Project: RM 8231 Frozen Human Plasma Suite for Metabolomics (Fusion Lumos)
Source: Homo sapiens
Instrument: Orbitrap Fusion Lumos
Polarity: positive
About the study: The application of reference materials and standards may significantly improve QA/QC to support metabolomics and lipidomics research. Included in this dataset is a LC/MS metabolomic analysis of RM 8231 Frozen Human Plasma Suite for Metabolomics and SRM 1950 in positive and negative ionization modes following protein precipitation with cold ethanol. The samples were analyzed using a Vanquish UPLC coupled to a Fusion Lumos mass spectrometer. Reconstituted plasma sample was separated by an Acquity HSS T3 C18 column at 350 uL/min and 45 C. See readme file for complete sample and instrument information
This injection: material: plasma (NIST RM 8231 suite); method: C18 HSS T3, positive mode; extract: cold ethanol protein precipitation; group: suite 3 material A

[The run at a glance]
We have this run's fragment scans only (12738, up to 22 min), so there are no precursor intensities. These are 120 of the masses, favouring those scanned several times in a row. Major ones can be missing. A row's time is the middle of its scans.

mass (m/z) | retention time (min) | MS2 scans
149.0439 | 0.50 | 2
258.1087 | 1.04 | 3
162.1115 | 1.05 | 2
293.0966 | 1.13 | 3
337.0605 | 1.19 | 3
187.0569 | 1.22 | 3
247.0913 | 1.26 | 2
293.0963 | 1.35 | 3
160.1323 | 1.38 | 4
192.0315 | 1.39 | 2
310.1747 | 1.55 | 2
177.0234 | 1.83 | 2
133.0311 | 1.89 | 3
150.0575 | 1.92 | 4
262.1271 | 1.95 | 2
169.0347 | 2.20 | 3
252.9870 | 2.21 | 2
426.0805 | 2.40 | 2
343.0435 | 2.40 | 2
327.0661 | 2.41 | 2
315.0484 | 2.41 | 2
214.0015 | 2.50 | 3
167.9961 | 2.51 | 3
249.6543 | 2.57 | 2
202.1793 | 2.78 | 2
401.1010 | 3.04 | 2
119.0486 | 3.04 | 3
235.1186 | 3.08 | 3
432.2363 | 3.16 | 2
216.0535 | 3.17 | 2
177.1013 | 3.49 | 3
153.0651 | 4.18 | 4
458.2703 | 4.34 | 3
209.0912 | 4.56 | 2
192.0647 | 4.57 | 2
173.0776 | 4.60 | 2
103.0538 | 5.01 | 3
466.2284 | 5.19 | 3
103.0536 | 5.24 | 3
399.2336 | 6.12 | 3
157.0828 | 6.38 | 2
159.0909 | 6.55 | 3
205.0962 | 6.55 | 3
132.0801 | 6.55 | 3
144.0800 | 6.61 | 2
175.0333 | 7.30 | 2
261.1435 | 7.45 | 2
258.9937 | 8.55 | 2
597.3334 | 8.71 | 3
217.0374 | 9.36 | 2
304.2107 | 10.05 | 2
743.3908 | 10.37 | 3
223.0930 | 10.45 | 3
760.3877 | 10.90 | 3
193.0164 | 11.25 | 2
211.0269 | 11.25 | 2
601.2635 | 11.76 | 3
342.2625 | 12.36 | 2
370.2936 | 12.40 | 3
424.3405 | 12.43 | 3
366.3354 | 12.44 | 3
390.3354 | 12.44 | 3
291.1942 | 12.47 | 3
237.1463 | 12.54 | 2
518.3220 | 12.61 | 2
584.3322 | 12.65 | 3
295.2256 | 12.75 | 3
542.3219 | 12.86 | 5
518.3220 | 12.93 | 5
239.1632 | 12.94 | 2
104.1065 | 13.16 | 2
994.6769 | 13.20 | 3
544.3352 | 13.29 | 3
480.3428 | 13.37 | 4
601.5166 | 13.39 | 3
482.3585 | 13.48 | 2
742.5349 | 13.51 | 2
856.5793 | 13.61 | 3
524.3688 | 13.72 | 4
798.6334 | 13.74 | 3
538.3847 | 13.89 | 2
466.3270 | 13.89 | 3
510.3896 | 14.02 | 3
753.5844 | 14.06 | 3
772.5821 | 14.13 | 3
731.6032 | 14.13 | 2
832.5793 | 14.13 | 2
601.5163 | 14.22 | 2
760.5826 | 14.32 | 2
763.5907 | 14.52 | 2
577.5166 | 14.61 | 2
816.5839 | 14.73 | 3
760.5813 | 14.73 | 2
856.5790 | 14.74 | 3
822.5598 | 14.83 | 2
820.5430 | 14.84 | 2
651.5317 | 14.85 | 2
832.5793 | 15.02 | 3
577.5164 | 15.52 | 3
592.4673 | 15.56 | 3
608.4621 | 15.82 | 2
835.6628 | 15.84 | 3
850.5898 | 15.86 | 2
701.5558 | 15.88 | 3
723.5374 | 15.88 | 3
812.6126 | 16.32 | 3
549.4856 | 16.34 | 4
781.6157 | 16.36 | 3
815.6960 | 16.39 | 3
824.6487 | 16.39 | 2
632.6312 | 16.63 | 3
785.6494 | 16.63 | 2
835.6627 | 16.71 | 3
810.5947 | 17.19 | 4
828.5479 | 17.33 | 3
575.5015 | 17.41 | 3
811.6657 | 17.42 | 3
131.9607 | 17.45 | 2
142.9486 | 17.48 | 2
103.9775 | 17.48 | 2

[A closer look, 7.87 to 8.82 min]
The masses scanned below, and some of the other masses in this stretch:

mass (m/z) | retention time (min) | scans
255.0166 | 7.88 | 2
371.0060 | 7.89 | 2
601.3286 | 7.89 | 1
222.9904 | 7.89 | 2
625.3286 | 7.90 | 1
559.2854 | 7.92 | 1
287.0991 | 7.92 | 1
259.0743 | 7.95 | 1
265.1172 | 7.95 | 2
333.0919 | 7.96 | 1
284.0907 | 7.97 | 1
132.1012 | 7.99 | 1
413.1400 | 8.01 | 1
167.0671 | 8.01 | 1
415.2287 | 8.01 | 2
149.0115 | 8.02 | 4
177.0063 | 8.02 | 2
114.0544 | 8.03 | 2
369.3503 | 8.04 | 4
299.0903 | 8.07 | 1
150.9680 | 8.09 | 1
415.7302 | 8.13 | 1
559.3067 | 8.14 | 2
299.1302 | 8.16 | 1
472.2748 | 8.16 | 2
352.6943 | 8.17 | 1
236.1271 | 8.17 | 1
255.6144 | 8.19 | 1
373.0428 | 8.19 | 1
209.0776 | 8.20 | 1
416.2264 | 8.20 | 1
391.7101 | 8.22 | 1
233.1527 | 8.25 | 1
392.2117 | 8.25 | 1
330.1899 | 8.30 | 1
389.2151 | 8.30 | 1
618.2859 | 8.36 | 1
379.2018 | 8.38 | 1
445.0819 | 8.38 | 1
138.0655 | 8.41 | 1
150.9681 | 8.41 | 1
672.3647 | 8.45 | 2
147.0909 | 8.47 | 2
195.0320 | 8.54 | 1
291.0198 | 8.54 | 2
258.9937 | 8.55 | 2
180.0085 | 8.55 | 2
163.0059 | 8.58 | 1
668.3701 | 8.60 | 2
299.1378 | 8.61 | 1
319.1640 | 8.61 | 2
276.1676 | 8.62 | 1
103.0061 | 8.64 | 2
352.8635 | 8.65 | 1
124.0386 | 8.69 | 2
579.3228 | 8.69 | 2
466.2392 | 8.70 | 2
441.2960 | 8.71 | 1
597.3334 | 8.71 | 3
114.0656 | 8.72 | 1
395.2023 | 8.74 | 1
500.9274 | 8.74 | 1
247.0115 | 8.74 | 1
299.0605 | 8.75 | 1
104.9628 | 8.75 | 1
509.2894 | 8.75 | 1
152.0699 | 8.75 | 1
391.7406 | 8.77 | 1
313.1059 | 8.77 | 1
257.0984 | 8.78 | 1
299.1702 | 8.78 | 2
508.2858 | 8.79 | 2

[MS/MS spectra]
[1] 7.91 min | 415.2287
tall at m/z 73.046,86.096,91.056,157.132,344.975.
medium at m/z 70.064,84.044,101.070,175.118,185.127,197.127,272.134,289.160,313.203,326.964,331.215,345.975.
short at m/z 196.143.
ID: Fragments with one fitting formula: 157.132 C8H17N2O+, 101.070 C4H9N2O+, 86.096 C5H12N+, 84.044 C4H6NO+, 70.064 C4H8N+. Often a marker: 86.096 (leucine or isoleucine immonium); isomers are possible.

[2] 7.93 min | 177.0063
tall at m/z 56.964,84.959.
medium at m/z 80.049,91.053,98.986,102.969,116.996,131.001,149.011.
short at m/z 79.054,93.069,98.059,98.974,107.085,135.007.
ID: Likely calcium adduct ion: CaC4H9O5+.

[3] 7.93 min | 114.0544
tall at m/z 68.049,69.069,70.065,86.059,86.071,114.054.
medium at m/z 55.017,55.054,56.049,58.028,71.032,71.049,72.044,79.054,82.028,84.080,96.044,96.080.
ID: Mass differences fit CO to 86.059, C2H2O to 72.044, CO2 to 70.065, CH2O2 to 68.049. C5H8NO2+; most likely C5H7NO2 as [M+H]+. No structure assigned.

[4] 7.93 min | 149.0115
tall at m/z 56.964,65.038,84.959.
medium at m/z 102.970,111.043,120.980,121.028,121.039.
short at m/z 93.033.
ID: Likely calcium adduct ion: CaC3H9O4+. This scan alone may not settle the call.

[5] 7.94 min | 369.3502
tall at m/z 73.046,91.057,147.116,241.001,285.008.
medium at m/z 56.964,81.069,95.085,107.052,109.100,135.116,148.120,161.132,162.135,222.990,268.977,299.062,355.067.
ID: Ion formula C27H45+; adduct and structure open. This scan alone may not settle the call. Some main peaks are unassigned, so the spectrum may be mixed.

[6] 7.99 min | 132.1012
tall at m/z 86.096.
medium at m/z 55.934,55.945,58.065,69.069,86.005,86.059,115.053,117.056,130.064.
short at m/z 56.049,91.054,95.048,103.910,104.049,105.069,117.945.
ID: Mass differences fit CH2O2 to 86.096. Assigned product ions: 86.096 C5H12N+, 86.059 C4H8NO+, 69.069 C5H9+. [M+H]+ of C6H13NO2; a weak lead is Isoleucine, CCC(C)C(N)C(=O)O or something close to it.

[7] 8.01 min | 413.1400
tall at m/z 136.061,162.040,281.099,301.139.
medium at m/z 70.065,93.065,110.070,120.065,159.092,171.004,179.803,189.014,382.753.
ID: Fragments with one fitting formula: 162.040 C6H4N5O+, 136.061 C5H6N5+, 120.065 C4H10NO3+, 110.070 C5H8N3+, 70.065 C4H8N+. Often a marker: 136.061 (protonated adenine), 70.065 (proline immonium); isomers are possible. Tentative formulas, best first: C15H21N6O8+, score 0.36. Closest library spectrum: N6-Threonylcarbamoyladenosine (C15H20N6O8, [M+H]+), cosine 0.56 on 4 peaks; too weak to name it.

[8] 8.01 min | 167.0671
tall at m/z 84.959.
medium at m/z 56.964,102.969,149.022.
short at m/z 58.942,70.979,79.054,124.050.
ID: Likely inorganic or metal-containing ion. This scan alone may not settle the call.

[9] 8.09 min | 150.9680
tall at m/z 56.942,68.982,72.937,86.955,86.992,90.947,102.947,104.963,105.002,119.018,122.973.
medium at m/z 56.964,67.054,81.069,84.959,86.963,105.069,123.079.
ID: Likely iron adduct ion: FeC2H7O4+.

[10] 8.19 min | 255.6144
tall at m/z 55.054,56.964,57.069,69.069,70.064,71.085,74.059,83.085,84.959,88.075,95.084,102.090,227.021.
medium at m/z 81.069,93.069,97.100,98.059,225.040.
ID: Fragments with one fitting formula: 55.054 C4H7+.

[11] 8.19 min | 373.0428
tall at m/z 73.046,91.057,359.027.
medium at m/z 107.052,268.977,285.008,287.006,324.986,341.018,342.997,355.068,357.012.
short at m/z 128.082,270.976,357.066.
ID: Likely siloxane background ion.

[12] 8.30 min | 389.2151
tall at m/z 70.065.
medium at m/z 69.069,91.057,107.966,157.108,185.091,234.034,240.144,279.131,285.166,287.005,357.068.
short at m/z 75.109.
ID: Fragments with one fitting formula: 157.108 C6H13N4O+, 70.065 C4H8N+, 69.069 C5H9+. Often a marker: 70.065 (proline immonium); isomers are possible.

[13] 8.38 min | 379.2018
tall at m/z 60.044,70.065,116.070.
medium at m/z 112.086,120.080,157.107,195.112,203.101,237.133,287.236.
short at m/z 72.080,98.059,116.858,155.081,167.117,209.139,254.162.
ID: Fragments with one fitting formula: 120.080 C8H10N+, 116.070 C5H10NO2+, 112.086 C5H10N3+, 70.065 C4H8N+, 60.044 C2H6NO+. Often a marker: 120.080 (phenylalanine immonium), 70.065 (proline immonium); isomers are possible.

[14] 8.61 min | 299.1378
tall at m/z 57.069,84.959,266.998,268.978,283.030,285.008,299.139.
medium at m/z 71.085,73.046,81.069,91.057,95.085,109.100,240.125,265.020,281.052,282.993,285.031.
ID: Tentative composition C17H19N2O3+. The call may need more than this one scan.

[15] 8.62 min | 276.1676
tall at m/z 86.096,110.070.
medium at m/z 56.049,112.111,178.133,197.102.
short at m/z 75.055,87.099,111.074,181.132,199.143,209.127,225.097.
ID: Fragments with one fitting formula: 112.111 C7H14N+, 110.070 C5H8N3+, 86.096 C5H12N+, 56.049 C3H6N+. Often a marker: 110.070 (histidine immonium), 86.096 (leucine or isoleucine immonium); isomers are possible.

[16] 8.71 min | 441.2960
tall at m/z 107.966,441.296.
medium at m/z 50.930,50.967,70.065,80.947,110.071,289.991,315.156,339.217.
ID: Fragments with one fitting formula: 110.071 C5H8N3+, 70.065 C4H8N+. Often a marker: 70.065 (proline immonium); isomers are possible.

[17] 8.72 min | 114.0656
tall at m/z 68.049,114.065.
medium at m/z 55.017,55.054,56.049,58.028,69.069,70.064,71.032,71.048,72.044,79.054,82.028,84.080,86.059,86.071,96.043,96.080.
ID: Mass differences fit CO to 86.071. Assigned product ions: 86.071 C3H8N3+, 72.044 C3H6NO+, 58.028 C2H4NO+, 56.049 C3H6N+, 55.017 C3H3O+. C4H8N3O+; most likely C4H7N3O as [M+H]+. No structure assigned.

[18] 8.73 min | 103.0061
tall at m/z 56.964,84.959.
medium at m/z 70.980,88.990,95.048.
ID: Likely inorganic or metal-containing ion.

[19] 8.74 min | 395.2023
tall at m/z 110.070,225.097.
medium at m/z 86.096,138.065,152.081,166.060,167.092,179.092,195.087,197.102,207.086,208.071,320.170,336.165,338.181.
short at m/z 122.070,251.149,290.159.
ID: C17H27N6O5+; most likely C17H26N6O5 as [M+H]+. No structure assigned.

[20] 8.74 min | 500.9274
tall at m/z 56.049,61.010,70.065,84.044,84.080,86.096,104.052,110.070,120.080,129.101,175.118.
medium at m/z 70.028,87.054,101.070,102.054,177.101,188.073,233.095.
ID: Fragments with one fitting formula: 129.101 C6H13N2O+, 120.080 C8H10N+, 86.096 C5H12N+, 70.065 C4H8N+, 56.049 C3H6N+. Often a marker: 120.080 (phenylalanine immonium), 86.096 (leucine or isoleucine immonium), 70.065 (proline immonium); isomers are possible.

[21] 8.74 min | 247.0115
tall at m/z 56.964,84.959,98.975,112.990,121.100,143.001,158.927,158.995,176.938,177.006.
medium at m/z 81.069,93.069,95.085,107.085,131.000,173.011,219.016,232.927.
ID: Likely calcium adduct ion: CaC7H11O7+.

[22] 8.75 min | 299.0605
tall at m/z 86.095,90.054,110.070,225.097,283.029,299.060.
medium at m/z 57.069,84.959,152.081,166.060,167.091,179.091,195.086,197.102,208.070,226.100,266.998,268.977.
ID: Fragments with one fitting formula: 110.070 C5H8N3+, 90.054 C3H8NO2+, 86.095 C5H12N+, 57.069 C4H9+. Often a marker: 110.070 (histidine immonium), 86.095 (leucine or isoleucine immonium); isomers are possible.

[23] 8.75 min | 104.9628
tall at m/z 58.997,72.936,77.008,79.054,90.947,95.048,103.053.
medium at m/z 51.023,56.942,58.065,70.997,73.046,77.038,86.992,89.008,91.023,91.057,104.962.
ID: Mass differences fit CH4O to 72.936.

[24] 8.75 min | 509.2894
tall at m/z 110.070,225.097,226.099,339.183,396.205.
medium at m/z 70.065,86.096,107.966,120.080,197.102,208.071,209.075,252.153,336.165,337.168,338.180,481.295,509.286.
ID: C23H38N7O6+; most likely C23H37N7O6 as [M+H]+. No structure assigned. What was isolated is the M+1 isotope of that ion.

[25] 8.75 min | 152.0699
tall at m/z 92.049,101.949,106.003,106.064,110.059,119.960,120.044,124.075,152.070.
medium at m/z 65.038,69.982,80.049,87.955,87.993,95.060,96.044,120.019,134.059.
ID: Mass differences fit CO to 124.075, CH4O to 120.044, C2H2O to 110.059, C2H4O2 to 92.049. C8H10NO2+; most likely C8H9NO2 as [M+H]+. No structure assigned.

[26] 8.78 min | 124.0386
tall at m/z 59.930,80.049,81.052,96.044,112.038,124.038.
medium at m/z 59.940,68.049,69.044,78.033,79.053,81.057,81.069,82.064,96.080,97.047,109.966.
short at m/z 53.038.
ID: Mass differences fit CO to 96.044, CO2 to 80.049, CH2O2 to 78.033. C6H6NO2+; most likely C6H5NO2 as [M+H]+. No structure assigned.
Chance of each structure for C6H5NO2 [M+H]+:
  nicotinic acid, O=C(O)c1cccnc1: 0.22
  5-hydroxypyridine-2-carbaldehyde, O=Cc1ccc(O)cn1: 0.11
  not listed: 0.67

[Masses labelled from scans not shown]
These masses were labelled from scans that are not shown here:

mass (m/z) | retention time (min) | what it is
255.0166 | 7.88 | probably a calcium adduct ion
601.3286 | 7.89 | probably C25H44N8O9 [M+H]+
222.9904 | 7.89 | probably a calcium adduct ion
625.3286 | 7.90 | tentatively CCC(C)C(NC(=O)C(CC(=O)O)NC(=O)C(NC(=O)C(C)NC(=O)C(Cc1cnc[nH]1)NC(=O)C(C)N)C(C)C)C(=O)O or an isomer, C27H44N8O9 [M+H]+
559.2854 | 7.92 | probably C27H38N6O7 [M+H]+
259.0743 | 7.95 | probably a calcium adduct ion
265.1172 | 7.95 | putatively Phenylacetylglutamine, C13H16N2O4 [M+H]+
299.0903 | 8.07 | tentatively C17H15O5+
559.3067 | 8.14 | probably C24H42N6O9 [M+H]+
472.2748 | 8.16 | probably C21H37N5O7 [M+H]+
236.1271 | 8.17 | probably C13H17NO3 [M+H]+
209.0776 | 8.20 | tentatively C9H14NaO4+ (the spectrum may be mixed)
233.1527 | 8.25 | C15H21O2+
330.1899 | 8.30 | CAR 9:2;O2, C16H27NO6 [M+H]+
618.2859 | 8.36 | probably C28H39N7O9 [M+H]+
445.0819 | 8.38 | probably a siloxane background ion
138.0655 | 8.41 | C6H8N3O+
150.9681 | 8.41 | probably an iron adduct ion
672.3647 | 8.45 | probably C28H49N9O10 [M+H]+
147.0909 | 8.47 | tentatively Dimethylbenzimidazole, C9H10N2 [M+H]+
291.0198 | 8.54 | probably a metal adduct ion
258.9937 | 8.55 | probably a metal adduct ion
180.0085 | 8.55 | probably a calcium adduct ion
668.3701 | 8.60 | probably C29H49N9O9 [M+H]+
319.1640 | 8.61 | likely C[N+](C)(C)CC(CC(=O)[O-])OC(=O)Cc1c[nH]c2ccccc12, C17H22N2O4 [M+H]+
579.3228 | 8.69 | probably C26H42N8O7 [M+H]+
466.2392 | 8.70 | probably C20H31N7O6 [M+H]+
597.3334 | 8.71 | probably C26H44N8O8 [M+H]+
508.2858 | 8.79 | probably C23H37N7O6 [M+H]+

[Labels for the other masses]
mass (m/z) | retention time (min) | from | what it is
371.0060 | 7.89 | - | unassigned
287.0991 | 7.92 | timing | probably [M+Na]+ of the molecule that gives 265.1172 (putatively Phenylacetylglutamine)
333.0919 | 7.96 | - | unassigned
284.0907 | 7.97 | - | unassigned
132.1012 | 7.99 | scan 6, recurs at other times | tentatively Isoleucine or an isomer, C6H13NO2 [M+H]+ (perhaps background, or a peak's tail)
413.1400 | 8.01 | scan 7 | unassigned
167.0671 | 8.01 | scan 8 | probably an inorganic or metal-containing ion
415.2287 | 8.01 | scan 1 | unassigned
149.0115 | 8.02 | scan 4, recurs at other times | probably a calcium adduct ion (perhaps background, or a peak's tail)
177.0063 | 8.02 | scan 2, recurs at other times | probably a calcium adduct ion (perhaps background, or a peak's tail)
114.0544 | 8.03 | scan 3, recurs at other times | probably C5H7NO2 [M+H]+ (perhaps background, or a peak's tail)
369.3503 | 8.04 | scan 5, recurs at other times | probably C27H45+ (the spectrum may be mixed) (perhaps background, or a peak's tail)
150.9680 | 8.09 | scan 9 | probably an iron adduct ion
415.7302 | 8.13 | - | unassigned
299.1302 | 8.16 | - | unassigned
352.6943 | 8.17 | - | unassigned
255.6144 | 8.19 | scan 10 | unassigned
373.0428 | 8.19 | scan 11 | probably a siloxane background ion
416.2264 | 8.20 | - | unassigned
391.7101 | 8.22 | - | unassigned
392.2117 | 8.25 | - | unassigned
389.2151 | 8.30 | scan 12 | unassigned
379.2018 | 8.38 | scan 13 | unassigned
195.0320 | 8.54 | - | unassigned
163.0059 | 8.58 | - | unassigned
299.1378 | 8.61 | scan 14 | tentatively C17H19N2O3+
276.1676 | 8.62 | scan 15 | unassigned
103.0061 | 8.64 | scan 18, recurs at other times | probably an inorganic or metal-containing ion (perhaps background, or a peak's tail)
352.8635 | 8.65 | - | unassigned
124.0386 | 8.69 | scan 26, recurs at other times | probably C6H5NO2 [M+H]+ (perhaps background, or a peak's tail)
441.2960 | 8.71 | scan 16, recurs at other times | unassigned (perhaps background, or a peak's tail)
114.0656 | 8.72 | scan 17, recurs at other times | probably C4H7N3O [M+H]+ (perhaps background, or a peak's tail)
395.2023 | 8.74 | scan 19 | probably C17H26N6O5 [M+H]+
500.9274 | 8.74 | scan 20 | unassigned
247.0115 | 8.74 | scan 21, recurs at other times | probably a calcium adduct ion (perhaps background, or a peak's tail)
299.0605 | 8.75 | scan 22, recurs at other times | unassigned (perhaps background, or a peak's tail)
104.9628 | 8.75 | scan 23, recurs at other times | unassigned (perhaps background, or a peak's tail)
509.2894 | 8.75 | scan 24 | perhaps an isotope peak of C23H38N7O6+
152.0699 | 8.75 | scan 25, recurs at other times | probably C8H9NO2 [M+H]+ (perhaps background, or a peak's tail)
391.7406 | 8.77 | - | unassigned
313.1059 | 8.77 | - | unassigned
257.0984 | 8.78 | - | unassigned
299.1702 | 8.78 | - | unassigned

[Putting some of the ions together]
- At 7.95 min, 2 masses probably come from one molecule, putatively Phenylacetylglutamine (C13H16N2O4): 265.1172 [M+H]+ and 287.0991 [M+Na]+.